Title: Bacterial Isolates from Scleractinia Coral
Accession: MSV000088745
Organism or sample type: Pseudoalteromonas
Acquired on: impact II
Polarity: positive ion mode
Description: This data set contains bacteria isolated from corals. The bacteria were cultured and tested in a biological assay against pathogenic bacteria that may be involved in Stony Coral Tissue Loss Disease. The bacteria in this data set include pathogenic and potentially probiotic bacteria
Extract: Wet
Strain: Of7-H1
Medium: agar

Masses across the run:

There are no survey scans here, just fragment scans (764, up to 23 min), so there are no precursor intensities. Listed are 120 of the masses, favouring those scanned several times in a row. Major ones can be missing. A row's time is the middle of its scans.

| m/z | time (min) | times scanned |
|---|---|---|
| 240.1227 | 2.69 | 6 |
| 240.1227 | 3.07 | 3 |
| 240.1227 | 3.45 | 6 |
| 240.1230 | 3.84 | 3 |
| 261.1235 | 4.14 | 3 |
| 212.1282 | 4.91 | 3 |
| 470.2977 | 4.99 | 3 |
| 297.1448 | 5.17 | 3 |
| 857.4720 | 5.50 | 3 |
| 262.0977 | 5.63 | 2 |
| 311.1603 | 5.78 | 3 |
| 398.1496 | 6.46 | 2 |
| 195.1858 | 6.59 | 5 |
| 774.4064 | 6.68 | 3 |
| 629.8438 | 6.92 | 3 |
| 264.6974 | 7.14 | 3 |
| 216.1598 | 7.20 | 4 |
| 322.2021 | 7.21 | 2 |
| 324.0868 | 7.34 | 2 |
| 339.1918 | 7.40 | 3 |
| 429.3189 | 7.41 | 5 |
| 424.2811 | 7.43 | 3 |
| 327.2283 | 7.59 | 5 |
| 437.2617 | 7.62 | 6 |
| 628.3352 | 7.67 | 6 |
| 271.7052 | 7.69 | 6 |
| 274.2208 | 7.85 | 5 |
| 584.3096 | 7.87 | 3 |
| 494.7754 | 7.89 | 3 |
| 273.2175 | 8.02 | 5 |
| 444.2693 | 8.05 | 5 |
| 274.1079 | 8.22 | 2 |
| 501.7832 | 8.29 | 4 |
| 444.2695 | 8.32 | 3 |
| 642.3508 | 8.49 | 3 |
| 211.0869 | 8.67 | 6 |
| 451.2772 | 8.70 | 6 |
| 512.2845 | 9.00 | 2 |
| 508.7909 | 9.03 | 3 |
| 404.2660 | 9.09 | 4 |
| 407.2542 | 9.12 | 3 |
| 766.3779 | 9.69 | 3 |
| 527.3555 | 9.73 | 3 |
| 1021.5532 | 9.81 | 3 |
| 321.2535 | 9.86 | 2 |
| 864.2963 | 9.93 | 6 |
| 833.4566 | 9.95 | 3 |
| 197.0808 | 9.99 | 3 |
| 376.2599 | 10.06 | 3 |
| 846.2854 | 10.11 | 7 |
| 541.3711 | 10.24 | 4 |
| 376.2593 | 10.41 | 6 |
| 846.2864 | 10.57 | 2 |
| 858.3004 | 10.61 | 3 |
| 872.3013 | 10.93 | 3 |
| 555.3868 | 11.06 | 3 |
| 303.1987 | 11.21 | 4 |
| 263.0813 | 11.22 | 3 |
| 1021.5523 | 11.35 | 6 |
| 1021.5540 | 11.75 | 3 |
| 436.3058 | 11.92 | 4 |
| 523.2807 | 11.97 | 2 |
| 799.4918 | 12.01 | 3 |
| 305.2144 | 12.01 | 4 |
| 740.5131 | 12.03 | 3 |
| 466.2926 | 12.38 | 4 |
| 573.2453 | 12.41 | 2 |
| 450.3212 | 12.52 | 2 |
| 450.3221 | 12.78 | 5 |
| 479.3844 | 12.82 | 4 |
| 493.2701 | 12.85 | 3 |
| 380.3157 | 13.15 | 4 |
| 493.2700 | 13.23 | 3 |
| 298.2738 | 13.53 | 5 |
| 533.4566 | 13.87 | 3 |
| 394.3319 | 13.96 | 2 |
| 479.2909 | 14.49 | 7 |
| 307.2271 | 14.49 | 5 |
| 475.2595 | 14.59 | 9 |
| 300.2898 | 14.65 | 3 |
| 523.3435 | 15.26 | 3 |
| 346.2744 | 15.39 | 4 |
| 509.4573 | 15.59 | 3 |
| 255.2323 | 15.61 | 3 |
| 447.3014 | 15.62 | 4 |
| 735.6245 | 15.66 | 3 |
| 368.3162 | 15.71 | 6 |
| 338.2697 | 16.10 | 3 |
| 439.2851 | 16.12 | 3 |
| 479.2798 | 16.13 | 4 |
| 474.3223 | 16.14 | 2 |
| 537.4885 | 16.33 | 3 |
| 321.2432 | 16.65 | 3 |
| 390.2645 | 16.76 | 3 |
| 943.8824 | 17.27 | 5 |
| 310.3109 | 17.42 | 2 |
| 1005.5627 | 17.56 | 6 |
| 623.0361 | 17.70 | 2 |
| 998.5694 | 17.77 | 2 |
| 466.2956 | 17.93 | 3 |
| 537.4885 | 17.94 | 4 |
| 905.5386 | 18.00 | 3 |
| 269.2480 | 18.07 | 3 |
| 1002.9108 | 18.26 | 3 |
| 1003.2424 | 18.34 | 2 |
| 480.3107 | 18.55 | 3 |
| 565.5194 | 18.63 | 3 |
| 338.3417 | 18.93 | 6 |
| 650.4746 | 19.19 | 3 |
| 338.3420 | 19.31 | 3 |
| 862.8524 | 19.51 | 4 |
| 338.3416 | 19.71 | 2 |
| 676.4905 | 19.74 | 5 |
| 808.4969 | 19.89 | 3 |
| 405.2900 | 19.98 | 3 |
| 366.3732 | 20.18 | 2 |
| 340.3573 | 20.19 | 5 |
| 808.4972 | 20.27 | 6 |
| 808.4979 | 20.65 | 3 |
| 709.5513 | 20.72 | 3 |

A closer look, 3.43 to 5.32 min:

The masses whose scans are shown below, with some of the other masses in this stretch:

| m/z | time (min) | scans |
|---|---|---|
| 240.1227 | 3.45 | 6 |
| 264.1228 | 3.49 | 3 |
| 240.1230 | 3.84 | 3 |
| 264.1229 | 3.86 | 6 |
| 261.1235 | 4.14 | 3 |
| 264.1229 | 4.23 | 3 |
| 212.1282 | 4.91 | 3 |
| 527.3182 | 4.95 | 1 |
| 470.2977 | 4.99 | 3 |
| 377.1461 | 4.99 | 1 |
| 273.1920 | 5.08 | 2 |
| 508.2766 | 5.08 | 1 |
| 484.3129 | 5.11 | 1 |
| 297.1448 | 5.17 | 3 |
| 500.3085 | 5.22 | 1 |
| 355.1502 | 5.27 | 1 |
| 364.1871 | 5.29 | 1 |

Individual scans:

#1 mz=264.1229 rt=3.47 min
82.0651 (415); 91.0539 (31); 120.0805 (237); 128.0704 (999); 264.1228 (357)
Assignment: Ion C14H18NO4+, likely [M+H]+ of C14H17NO4; structure open. (p = 0.82).
Peaks: m/z 82.0651 C5H8N+ | m/z 120.0805 C8H10N+ | m/z 128.0704 C6H10NO2+ | m/z 264.1228 C14H18NO4+ precursor

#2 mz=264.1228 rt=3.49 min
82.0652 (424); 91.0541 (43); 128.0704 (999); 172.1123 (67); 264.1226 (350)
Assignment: Ion C14H18NO4+, likely [M+H]+ of C14H17NO4; structure open. (p = 0.94).
Ranked candidates for C14H17NO4 [M+H]+: O=C(O)C1CCCC(C(C(=O)O)c2ccccc2)N1 (in silico) 0.15 | not listed 0.85
Peaks: m/z 82.0652 C5H8N+ | m/z 91.0541 C7H7+ | m/z 128.0704 C6H10NO2+ | m/z 172.1123 C12H14N+ | m/z 264.1226 C14H18NO4+ precursor

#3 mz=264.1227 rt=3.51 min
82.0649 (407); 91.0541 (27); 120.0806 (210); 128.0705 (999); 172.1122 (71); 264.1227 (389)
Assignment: Ion C14H18NO4+, likely [M+H]+ of C14H17NO4; structure open. (p = 0.82).
Peaks: m/z 82.0649 C5H8N+ | m/z 120.0806 C8H10N+ | m/z 128.0705 C6H10NO2+ | m/z 172.1122 C12H14N+ | m/z 264.1227 C14H18NO4+ precursor

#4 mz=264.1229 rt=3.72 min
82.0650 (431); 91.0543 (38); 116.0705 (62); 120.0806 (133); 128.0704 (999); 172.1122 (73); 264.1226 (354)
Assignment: Composition C14H18NO4+; not identified further. (p = 0.99).
Peaks: m/z 82.0650 C5H8N+ | m/z 116.0705 C5H10NO2+ | m/z 120.0806 C8H10N+ | m/z 128.0704 C6H10NO2+ | m/z 172.1122 C12H14N+ | m/z 264.1226 C14H18NO4+ precursor

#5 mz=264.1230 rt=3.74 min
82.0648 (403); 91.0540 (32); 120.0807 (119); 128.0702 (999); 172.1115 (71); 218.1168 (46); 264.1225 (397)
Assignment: Ion C14H18NO4+, likely [M+H]+ of C14H17NO4; structure open. (p = 0.97). Class: Carboxylic acids and derivatives.
Ranked candidates for C14H17NO4 [M+H]+: O=C(O)C(CN1CCCC1C(=O)O)c1ccccc1 (in silico) 0.09 | O=C(O)C1CCCN1C(Cc1ccccc1)C(=O)O 0.04 | not listed 0.87
Peaks: m/z 82.0648 C5H8N+ | m/z 120.0807 C8H10N+ | m/z 128.0702 C6H10NO2+ | m/z 172.1115 C12H14N+ | m/z 218.1168 C13H16NO2+ | m/z 264.1225 C14H18NO4+ precursor

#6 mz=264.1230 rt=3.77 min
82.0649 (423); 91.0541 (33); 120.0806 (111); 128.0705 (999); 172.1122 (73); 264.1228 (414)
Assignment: Ion C14H18NO4+, likely [M+H]+ of C14H17NO4; structure open. (p = 0.94).
Ranked candidates for C14H17NO4 [M+H]+: O=C(O)C1CCCC(C(C(=O)O)c2ccccc2)N1 (in silico) 0.15 | not listed 0.85
Peaks: m/z 82.0649 C5H8N+ | m/z 120.0806 C8H10N+ | m/z 128.0705 C6H10NO2+ | m/z 172.1122 C12H14N+ | m/z 264.1228 C14H18NO4+ precursor

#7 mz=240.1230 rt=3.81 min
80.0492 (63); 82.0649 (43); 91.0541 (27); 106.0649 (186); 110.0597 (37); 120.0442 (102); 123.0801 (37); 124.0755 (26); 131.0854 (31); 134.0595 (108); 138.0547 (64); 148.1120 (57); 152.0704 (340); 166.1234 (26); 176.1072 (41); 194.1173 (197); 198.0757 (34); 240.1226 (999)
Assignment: Ion C12H18NO4+, likely [M+H]+ of C12H17NO4; structure open. (p = 0.95).
Ranked candidates for C12H17NO4 [M+H]+: CC1=C(C(=O)O)C(C(C)C)C(C(=O)O)=C(C)N1 0.15 | CCCC1C(C(=O)O)=C(C)NC(C)=C1C(=O)O 0.10 | not listed 0.75
Peaks: m/z 80.0492 C5H6N+ | m/z 82.0649 C5H8N+ | m/z 91.0541 C7H7+ | m/z 106.0649 C7H8N+ | m/z 110.0597 C6H8NO+ | m/z 120.0442 C7H6NO+ | m/z 123.0801 C8H11O+ | m/z 124.0755 C7H10NO+ | m/z 131.0854 C10H11+ | m/z 134.0595 C8H8NO+ | m/z 138.0547 C7H8NO2+ | m/z 148.1120 C10H14N+ | m/z 152.0704 C8H10NO2+ | m/z 166.1234 C10H16NO+ | m/z 176.1072 C11H14NO+ | m/z 194.1173 C11H16NO2+ | m/z 198.0757 C9H12NO4+ | m/z 240.1226 C12H18NO4+ precursor

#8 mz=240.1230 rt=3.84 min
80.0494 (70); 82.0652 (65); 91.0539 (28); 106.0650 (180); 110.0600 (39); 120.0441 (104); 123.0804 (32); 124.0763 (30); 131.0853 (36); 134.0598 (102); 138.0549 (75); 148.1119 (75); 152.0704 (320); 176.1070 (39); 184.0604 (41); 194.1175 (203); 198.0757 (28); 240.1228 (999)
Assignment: Ion C12H18NO4+, likely [M+H]+ of C12H17NO4; structure open. (p = 0.94).
Ranked candidates for C12H17NO4 [M+H]+: CC1=C(C(=O)O)C(C(C)C)C(C(=O)O)=C(C)N1 0.15 | CCCC1C(C(=O)O)=C(C)NC(C)=C1C(=O)O 0.10 | not listed 0.75
Peaks: m/z 80.0494 C5H6N+ | m/z 82.0652 C5H8N+ | m/z 91.0539 C7H7+ | m/z 106.0650 C7H8N+ | m/z 110.0600 C6H8NO+ | m/z 120.0441 C7H6NO+ | m/z 123.0804 C8H11O+ | m/z 124.0763 C7H10NO+ | m/z 131.0853 C10H11+ | m/z 134.0598 C8H8NO+ | m/z 138.0549 C7H8NO2+ | m/z 148.1119 C10H14N+ | m/z 152.0704 C8H10NO2+ | m/z 176.1070 C11H14NO+ | m/z 184.0604 C8H10NO4+ | m/z 194.1175 C11H16NO2+ | m/z 198.0757 C9H12NO4+ | m/z 240.1228 C12H18NO4+ precursor

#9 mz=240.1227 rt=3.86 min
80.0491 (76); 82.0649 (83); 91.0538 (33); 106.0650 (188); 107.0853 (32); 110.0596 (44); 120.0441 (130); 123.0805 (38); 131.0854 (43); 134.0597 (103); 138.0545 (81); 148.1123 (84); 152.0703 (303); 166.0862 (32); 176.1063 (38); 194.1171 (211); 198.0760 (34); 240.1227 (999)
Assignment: Ion C12H18NO4+, likely [M+H]+ of C12H17NO4; structure open. (p = 0.94).
Ranked candidates for C12H17NO4 [M+H]+: CC1=C(C(=O)O)C(C(C)C)C(C(=O)O)=C(C)N1 0.15 | CCCC1C(C(=O)O)=C(C)NC(C)=C1C(=O)O 0.10 | not listed 0.75
Peaks: m/z 80.0491 C5H6N+ | m/z 82.0649 C5H8N+ | m/z 91.0538 C7H7+ | m/z 106.0650 C7H8N+ | m/z 107.0853 C8H11+ | m/z 110.0596 C6H8NO+ | m/z 120.0441 C7H6NO+ | m/z 123.0805 C8H11O+ | m/z 131.0854 C10H11+ | m/z 134.0597 C8H8NO+ | m/z 138.0545 C7H8NO2+ | m/z 148.1123 C10H14N+ | m/z 152.0703 C8H10NO2+ | m/z 166.0862 C9H12NO2+ | m/z 176.1063 C11H14NO+ | m/z 194.1171 C11H16NO2+ | m/z 198.0760 C9H12NO4+ | m/z 240.1227 C12H18NO4+ precursor

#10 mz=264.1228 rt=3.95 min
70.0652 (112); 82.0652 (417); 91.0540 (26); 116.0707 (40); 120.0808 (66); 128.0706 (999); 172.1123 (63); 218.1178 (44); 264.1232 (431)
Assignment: Ion C14H18NO4+, likely [M+H]+ of C14H17NO4; structure open. (p = 0.99). Class: Carboxylic acids and derivatives.
Ranked candidates for C14H17NO4 [M+H]+: O=C(O)C(CN1CCCC1C(=O)O)c1ccccc1 (in silico) 0.09 | O=C(O)C1CCCN1C(Cc1ccccc1)C(=O)O 0.04 | not listed 0.87
Peaks: m/z 70.0652 C4H8N+ | m/z 82.0652 C5H8N+ | m/z 116.0707 C5H10NO2+ | m/z 120.0808 C8H10N+ | m/z 128.0706 C6H10NO2+ | m/z 172.1123 C12H14N+ | m/z 218.1178 C13H16NO2+ | m/z 264.1232 C14H18NO4+ precursor

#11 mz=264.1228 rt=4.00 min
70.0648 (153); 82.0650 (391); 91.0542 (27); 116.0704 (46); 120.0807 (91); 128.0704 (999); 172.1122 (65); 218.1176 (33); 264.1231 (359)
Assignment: Ion C14H18NO4+, likely [M+H]+ of C14H17NO4; structure open. (p = 0.99). Class: Carboxylic acids and derivatives.
Ranked candidates for C14H17NO4 [M+H]+: O=C(O)C(CN1CCCC1C(=O)O)c1ccccc1 (in silico) 0.09 | O=C(O)C1CCCN1C(Cc1ccccc1)C(=O)O 0.04 | not listed 0.87
Peaks: m/z 70.0648 C4H8N+ | m/z 82.0650 C5H8N+ | m/z 116.0704 C5H10NO2+ | m/z 120.0807 C8H10N+ | m/z 128.0704 C6H10NO2+ | m/z 172.1122 C12H14N+ | m/z 264.1231 C14H18NO4+ precursor

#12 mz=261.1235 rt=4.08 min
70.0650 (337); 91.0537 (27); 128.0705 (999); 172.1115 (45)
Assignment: Ion C14H17N2O3+, likely [M+H]+ of C14H16N2O3; structure open. (p = 0.98).
Peaks: m/z 70.0650 C4H8N+ | m/z 128.0705 C6H10NO2+ | m/z 172.1115 C12H14N+

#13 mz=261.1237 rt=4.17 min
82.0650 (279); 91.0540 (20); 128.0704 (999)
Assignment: Ion C14H17N2O3+, likely [M+H]+ of C14H16N2O3; structure open. (p = 0.93).
Peaks: m/z 82.0650 C5H8N+ | m/z 128.0704 C6H10NO2+

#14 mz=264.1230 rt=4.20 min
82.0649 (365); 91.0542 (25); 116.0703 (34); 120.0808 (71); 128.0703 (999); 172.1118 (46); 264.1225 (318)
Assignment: Composition C14H18NO4+; not identified further. (p = 0.99). Class: Carboxylic acids and derivatives.
Peaks: m/z 82.0649 C5H8N+ | m/z 120.0808 C8H10N+ | m/z 128.0703 C6H10NO2+ | m/z 172.1118 C12H14N+ | m/z 264.1225 C14H18NO4+ precursor

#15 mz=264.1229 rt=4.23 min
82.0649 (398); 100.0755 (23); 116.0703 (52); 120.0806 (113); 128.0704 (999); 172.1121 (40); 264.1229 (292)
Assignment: Composition C14H18NO4+; not identified further. (p = 0.99). Class: Carboxylic acids and derivatives.
Peaks: m/z 82.0649 C5H8N+ | m/z 116.0703 C5H10NO2+ | m/z 120.0806 C8H10N+ | m/z 128.0704 C6H10NO2+ | m/z 172.1121 C12H14N+ | m/z 264.1229 C14H18NO4+ precursor

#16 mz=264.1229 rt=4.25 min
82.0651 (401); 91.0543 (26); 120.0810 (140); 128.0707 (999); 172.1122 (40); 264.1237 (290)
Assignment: Ion C14H18NO4+, likely [M+H]+ of C14H17NO4; structure open. (p = 0.82).
Peaks: m/z 82.0651 C5H8N+ | m/z 120.0810 C8H10N+ | m/z 128.0707 C6H10NO2+ | m/z 172.1122 C12H14N+ | m/z 264.1237 C14H18NO4+ precursor

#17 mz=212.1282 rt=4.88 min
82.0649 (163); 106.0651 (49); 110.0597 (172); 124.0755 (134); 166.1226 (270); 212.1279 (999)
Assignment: Ion C11H18NO3+, likely [M+H]+ of C11H17NO3; structure open. (p = 0.89).
Ranked candidates for C11H17NO3 [M+H]+: CC(C)Cc1nc(C(C)(C)C(=O)O)co1 0.26 | CC(C)CC12NC(=O)C(C)C1(C)OC2=O 0.03 | not listed 0.71
Peaks: m/z 82.0649 C5H8N+ | m/z 106.0651 C7H8N+ | m/z 110.0597 C6H8NO+ | m/z 124.0755 C7H10NO+ | m/z 166.1226 C10H16NO+ | m/z 212.1279 C11H18NO3+ precursor

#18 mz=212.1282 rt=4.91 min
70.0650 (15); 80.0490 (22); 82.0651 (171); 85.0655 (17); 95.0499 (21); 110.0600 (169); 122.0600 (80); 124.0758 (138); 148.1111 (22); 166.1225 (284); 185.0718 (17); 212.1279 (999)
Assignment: Ion C11H18NO3+, likely [M+H]+ of C11H17NO3; structure open. (p = 0.94).
Peaks: m/z 70.0650 C4H8N+ | m/z 80.0490 C5H6N+ | m/z 82.0651 C5H8N+ | m/z 85.0655 C5H9O+ | m/z 95.0499 C6H7O+ | m/z 110.0600 C6H8NO+ | m/z 122.0600 C7H8NO+ | m/z 124.0758 C7H10NO+ | m/z 148.1111 C10H14N+ | m/z 166.1225 C10H16NO+ | m/z 212.1279 C11H18NO3+ precursor

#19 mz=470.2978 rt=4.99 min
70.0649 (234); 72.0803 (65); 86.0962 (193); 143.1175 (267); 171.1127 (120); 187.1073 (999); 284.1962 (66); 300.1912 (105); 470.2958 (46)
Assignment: Ion C22H40N5O6+, likely [M+H]+ of C22H39N5O6; structure open. (p = 0.98). Class: Polypeptides.
Ranked candidates for C22H39N5O6 [M+H]+: CCC(C)C(NC(=O)CNC(=O)C(N)CC(C)C)C(=O)N1CCCC1C(=O)NC(C)C(=O)O (in silico) 0.07 | CC(C)CC(NC(=O)CN)C(=O)NC(CC(C)C)C(=O)N1CCCC1C(=O)NC(C)C(=O)O (in silico) 0.03 | not listed 0.90
Peaks: m/z 70.0649 C4H8N+ | m/z 72.0803 C4H10N+ | m/z 86.0962 C5H12N+ | m/z 143.1175 C7H15N2O+ | m/z 171.1127 C8H15N2O2+ | m/z 187.1073 C8H15N2O3+ | m/z 284.1962 C14H26N3O3+ | m/z 300.1912 C14H26N3O4+ | m/z 470.2958 C22H40N5O6+ precursor

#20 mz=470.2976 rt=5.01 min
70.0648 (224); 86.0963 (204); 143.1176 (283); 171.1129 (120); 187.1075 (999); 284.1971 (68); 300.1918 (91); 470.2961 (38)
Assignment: Ion C22H40N5O6+, likely [M+H]+ of C22H39N5O6; structure open. (p = 0.98). Class: Polypeptides.
Ranked candidates for C22H39N5O6 [M+H]+: CCC(C)C(NC(=O)CNC(=O)C(N)CC(C)C)C(=O)N1CCCC1C(=O)NC(C)C(=O)O (in silico) 0.07 | CC(C)CC(NC(=O)CN)C(=O)NC(CC(C)C)C(=O)N1CCCC1C(=O)NC(C)C(=O)O (in silico) 0.03 | not listed 0.90
Peaks: m/z 70.0648 C4H8N+ | m/z 86.0963 C5H12N+ | m/z 143.1176 C7H15N2O+ | m/z 171.1129 C8H15N2O2+ | m/z 187.1075 C8H15N2O3+ | m/z 284.1971 C14H26N3O3+ | m/z 300.1918 C14H26N3O4+ | m/z 470.2961 C22H40N5O6+ precursor

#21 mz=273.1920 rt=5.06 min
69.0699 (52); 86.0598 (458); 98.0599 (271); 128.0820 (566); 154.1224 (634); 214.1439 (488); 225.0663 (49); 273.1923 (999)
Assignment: Ion C12H25N4O3+, likely [M+H]+ of C12H24N4O3; structure open. (p = 0.75). Class: Carboxylic acids and derivatives.
Ranked candidates for C12H24N4O3 [M+H]+: COC(=O)C(CC(C)C)NC(=O)CCCN=C(N)N (in silico) 0.15 | not listed 0.85
Peaks: m/z 69.0699 C5H9+ | m/z 86.0598 C4H8NO+ | m/z 98.0599 C5H8NO+ | m/z 128.0820 C5H10N3O+ | m/z 154.1224 C9H16NO+ | m/z 214.1439 C11H20NO3+ | m/z 273.1923 C12H25N4O3+ precursor

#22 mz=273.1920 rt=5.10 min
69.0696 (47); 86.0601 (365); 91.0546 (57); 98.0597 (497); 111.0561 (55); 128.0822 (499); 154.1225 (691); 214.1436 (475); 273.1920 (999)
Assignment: Ion C12H25N4O3+, likely [M+H]+ of C12H24N4O3; structure open. (p = 0.75). Class: Carboxylic acids and derivatives.
Ranked candidates for C12H24N4O3 [M+H]+: COC(=O)C(CC(C)C)NC(=O)CCCN=C(N)N (in silico) 0.15 | not listed 0.85
Peaks: m/z 69.0696 C5H9+ | m/z 86.0601 C4H8NO+ | m/z 91.0546 C7H7+ | m/z 98.0597 C5H8NO+ | m/z 111.0561 C5H7N2O+ | m/z 128.0822 C5H10N3O+ | m/z 154.1225 C9H16NO+ | m/z 214.1436 C11H20NO3+ | m/z 273.1920 C12H25N4O3+ precursor

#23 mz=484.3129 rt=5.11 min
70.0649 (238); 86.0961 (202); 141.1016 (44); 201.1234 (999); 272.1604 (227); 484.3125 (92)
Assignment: Ion C23H42N5O6+, likely [M+H]+ of C23H41N5O6; structure open. (p = 0.74).
Ranked candidates for C23H41N5O6 [M+H]+: CCC(C)C(N)C(=O)NCC(=O)NC(CC(C)C)C(=O)N1CCCC1C(=O)NCCCC(=O)O (in silico) 0.13 | not listed 0.87
Peaks: m/z 70.0649 C4H8N+ | m/z 86.0961 C5H12N+ | m/z 141.1016 C7H13N2O+ | m/z 201.1234 C9H17N2O3+ | m/z 272.1604 C12H22N3O4+ | m/z 484.3125 C23H42N5O6+ precursor

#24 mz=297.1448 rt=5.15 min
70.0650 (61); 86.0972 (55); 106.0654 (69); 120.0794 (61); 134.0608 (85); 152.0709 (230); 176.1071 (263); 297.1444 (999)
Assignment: Composition C14H21N2O5+; not identified further. (p = 0.98). Class: Carboxylic acids and derivatives.
Peaks: m/z 70.0650 C4H8N+ | m/z 86.0972 C5H12N+ | m/z 106.0654 C7H8N+ | m/z 134.0608 C8H8NO+ | m/z 152.0709 C8H10NO2+ | m/z 176.1071 C11H14NO+ | m/z 297.1444 C14H21N2O5+ precursor

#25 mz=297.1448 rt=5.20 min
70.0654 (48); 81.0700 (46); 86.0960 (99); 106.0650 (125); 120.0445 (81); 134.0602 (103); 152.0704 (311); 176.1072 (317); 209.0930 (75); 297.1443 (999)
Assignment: Composition C14H21N2O5+; not identified further. (p = 0.98). Class: Carboxylic acids and derivatives.
Peaks: m/z 70.0654 C4H8N+ | m/z 81.0700 C6H9+ | m/z 86.0960 C5H12N+ | m/z 106.0650 C7H8N+ | m/z 120.0445 C7H6NO+ | m/z 134.0602 C8H8NO+ | m/z 152.0704 C8H10NO2+ | m/z 176.1072 C11H14NO+ | m/z 209.0930 C10H13N2O3+ | m/z 297.1443 C14H21N2O5+ precursor

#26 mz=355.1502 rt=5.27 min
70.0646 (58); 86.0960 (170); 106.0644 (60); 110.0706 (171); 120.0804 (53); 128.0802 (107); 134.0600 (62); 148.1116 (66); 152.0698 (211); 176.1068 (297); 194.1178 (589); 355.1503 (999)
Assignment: Precursor loses C8H13NO5 to 152.0698. By mass alone: 148.1116 C10H14N+, 120.0804 C8H10N+, 110.0706 C5H8N3+, 106.0644 C7H8N+, 86.0960 C5H12N+, 70.0646 C4H8N+. Possible markers: 110.0706 (histidine immonium), 86.0960 (leucine or isoleucine immonium).

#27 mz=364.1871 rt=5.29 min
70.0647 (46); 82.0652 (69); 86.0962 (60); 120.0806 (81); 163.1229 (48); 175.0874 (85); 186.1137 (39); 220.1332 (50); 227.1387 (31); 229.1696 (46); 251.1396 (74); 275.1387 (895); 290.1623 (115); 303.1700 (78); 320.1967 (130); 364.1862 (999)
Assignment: Precursor loses CO2 to 320.1967. Tentative formulas, best first: C18H26N3O5+ 0.53. If right, neutral C18H25N3O5, [M+H]+. If C18H26N3O5+: fragments: 320.1967 C17H26N3O3+, 303.1700 C17H23N2O3+, 275.1387 C15H19N2O3+, 251.1396 C13H19N2O3+, 229.1696 C15H21N2+, 220.1332 C13H18NO2+, 175.0874 C10H11N2O+, 163.1229 C10H15N2+, 120.0806 C8H10N+, 86.0962 C5H12N+, 82.0652 C5H8N+, 70.0647 C4H8N+.

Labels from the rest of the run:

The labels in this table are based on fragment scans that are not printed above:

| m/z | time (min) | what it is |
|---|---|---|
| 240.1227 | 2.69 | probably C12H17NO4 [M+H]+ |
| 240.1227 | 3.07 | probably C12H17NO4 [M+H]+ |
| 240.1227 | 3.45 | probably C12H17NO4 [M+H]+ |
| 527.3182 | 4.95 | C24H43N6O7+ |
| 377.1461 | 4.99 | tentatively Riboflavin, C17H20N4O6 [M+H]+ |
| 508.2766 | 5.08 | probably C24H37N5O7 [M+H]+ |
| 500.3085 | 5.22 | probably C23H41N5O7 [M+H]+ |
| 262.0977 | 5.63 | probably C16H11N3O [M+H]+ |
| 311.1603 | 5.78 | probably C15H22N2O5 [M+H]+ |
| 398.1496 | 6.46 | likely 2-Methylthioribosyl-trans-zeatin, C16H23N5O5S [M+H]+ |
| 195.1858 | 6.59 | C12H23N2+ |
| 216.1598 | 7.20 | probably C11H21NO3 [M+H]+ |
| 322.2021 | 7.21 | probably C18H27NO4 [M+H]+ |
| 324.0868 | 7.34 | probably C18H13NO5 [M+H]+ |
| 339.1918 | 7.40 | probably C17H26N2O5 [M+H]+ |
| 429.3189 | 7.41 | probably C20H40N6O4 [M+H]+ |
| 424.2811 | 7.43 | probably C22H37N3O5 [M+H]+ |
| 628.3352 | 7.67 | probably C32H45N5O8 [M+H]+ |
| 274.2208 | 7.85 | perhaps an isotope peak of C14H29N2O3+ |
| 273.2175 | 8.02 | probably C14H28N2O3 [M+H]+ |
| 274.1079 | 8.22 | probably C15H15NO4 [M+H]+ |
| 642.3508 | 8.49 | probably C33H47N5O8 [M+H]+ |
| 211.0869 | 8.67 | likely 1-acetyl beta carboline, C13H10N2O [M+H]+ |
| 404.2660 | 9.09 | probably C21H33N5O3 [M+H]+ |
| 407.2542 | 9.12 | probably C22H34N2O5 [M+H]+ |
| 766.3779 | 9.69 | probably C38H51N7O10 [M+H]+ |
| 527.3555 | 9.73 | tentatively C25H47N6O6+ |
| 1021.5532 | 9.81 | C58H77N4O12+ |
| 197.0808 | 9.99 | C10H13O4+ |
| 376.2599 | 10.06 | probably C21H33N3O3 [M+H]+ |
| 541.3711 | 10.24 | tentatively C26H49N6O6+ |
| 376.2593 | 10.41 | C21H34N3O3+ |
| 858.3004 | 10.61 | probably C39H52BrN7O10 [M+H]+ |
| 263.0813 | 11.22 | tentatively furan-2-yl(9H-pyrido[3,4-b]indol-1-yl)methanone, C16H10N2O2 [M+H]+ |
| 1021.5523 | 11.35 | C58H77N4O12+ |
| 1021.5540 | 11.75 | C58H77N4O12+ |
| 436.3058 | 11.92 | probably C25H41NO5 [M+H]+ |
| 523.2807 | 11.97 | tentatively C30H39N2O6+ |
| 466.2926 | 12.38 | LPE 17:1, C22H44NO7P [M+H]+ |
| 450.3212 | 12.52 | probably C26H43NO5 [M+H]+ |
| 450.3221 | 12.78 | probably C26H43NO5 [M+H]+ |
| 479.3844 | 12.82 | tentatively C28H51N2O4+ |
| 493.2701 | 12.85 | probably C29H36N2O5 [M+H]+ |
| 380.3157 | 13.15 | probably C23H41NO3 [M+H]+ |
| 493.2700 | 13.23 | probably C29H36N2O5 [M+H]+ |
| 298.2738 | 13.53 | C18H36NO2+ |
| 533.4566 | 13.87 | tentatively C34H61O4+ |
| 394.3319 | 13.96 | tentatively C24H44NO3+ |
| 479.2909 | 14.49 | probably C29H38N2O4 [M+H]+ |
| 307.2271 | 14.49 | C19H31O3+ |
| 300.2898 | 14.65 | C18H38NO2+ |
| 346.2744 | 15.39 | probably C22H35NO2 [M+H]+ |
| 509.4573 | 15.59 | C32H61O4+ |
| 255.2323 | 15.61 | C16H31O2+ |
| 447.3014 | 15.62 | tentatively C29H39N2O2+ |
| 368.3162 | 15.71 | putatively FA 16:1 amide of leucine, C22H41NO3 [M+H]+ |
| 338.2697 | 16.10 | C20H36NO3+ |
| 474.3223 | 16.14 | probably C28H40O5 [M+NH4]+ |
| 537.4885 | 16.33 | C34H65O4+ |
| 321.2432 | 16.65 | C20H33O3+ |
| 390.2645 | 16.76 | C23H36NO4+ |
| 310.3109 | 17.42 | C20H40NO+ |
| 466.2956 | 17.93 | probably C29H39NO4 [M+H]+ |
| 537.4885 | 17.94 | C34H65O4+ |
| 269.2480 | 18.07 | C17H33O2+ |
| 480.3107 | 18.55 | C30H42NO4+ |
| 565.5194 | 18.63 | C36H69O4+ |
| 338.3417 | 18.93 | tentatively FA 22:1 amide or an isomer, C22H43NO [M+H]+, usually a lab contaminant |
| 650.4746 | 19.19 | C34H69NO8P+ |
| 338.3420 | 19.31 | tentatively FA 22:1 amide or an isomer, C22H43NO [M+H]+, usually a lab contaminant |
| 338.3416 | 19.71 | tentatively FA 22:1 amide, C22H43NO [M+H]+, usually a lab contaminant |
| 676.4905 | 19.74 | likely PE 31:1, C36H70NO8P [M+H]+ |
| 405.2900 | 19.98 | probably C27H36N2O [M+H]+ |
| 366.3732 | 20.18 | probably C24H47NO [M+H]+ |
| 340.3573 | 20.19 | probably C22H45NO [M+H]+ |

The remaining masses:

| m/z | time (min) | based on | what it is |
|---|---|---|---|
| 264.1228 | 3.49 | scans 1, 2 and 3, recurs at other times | probably C14H17NO4 [M+H]+ (perhaps background, or a peak's tail) |
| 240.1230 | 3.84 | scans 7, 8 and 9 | probably C12H17NO4 [M+H]+ |
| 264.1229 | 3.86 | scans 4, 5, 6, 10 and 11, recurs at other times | probably C14H17NO4 [M+H]+ (perhaps background, or a peak's tail) |
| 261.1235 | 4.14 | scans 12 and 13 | probably C14H16N2O3 [M+H]+ |
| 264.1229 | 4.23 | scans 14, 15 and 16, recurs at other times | probably C14H17NO4 [M+H]+ (perhaps background, or a peak's tail) |
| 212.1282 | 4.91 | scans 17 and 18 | probably C11H17NO3 [M+H]+ |
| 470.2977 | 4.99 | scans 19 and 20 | probably C22H39N5O6 [M+H]+ |
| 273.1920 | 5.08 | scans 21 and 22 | probably C12H24N4O3 [M+H]+ |
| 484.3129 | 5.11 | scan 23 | probably C23H41N5O6 [M+H]+ |
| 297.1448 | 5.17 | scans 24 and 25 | C14H21N2O5+ |
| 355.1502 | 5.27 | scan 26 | not assigned |
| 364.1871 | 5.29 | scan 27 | not assigned |
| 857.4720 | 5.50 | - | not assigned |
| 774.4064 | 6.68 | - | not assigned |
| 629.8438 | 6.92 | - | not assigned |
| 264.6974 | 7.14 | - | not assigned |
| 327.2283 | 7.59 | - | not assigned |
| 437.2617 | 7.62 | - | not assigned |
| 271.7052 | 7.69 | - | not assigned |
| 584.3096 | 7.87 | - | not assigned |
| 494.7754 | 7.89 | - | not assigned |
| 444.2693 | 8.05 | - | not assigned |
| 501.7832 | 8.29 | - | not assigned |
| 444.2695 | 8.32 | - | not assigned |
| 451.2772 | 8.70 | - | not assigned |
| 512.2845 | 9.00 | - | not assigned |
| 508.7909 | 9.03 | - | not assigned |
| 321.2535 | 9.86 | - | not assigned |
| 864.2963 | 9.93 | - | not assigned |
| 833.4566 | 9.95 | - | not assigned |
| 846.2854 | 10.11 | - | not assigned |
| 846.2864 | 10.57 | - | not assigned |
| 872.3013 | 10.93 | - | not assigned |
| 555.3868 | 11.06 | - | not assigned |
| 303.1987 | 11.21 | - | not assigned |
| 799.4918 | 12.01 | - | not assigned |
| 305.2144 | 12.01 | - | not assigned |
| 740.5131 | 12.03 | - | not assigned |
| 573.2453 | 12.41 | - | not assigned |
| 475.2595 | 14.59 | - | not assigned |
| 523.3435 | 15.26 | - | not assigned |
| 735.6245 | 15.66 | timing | probably [2M+H]+ of the molecule that gives 368.3162 (putatively FA 16:1 amide of leucine) |
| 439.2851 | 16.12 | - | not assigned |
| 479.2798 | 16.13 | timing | probably [M+Na]+ of the molecule that gives 474.3223 (C28H40O5) |
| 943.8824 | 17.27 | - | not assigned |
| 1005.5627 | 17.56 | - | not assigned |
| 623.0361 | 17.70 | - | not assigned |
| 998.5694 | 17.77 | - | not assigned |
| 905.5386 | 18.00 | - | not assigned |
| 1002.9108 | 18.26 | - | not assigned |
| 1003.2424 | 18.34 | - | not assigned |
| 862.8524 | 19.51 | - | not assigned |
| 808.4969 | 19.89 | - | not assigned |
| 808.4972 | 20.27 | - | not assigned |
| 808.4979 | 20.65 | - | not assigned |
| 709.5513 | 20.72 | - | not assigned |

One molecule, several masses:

- At 15.71 min, 2 masses probably come from one molecule, putatively FA 16:1 amide of leucine (C22H41NO3): 368.3162 [M+H]+ and 735.6245 [2M+H]+.
- At 16.14 min, 2 masses probably come from one molecule, C28H40O5: 474.3223 [M+NH4]+ and 479.2798 [M+Na]+.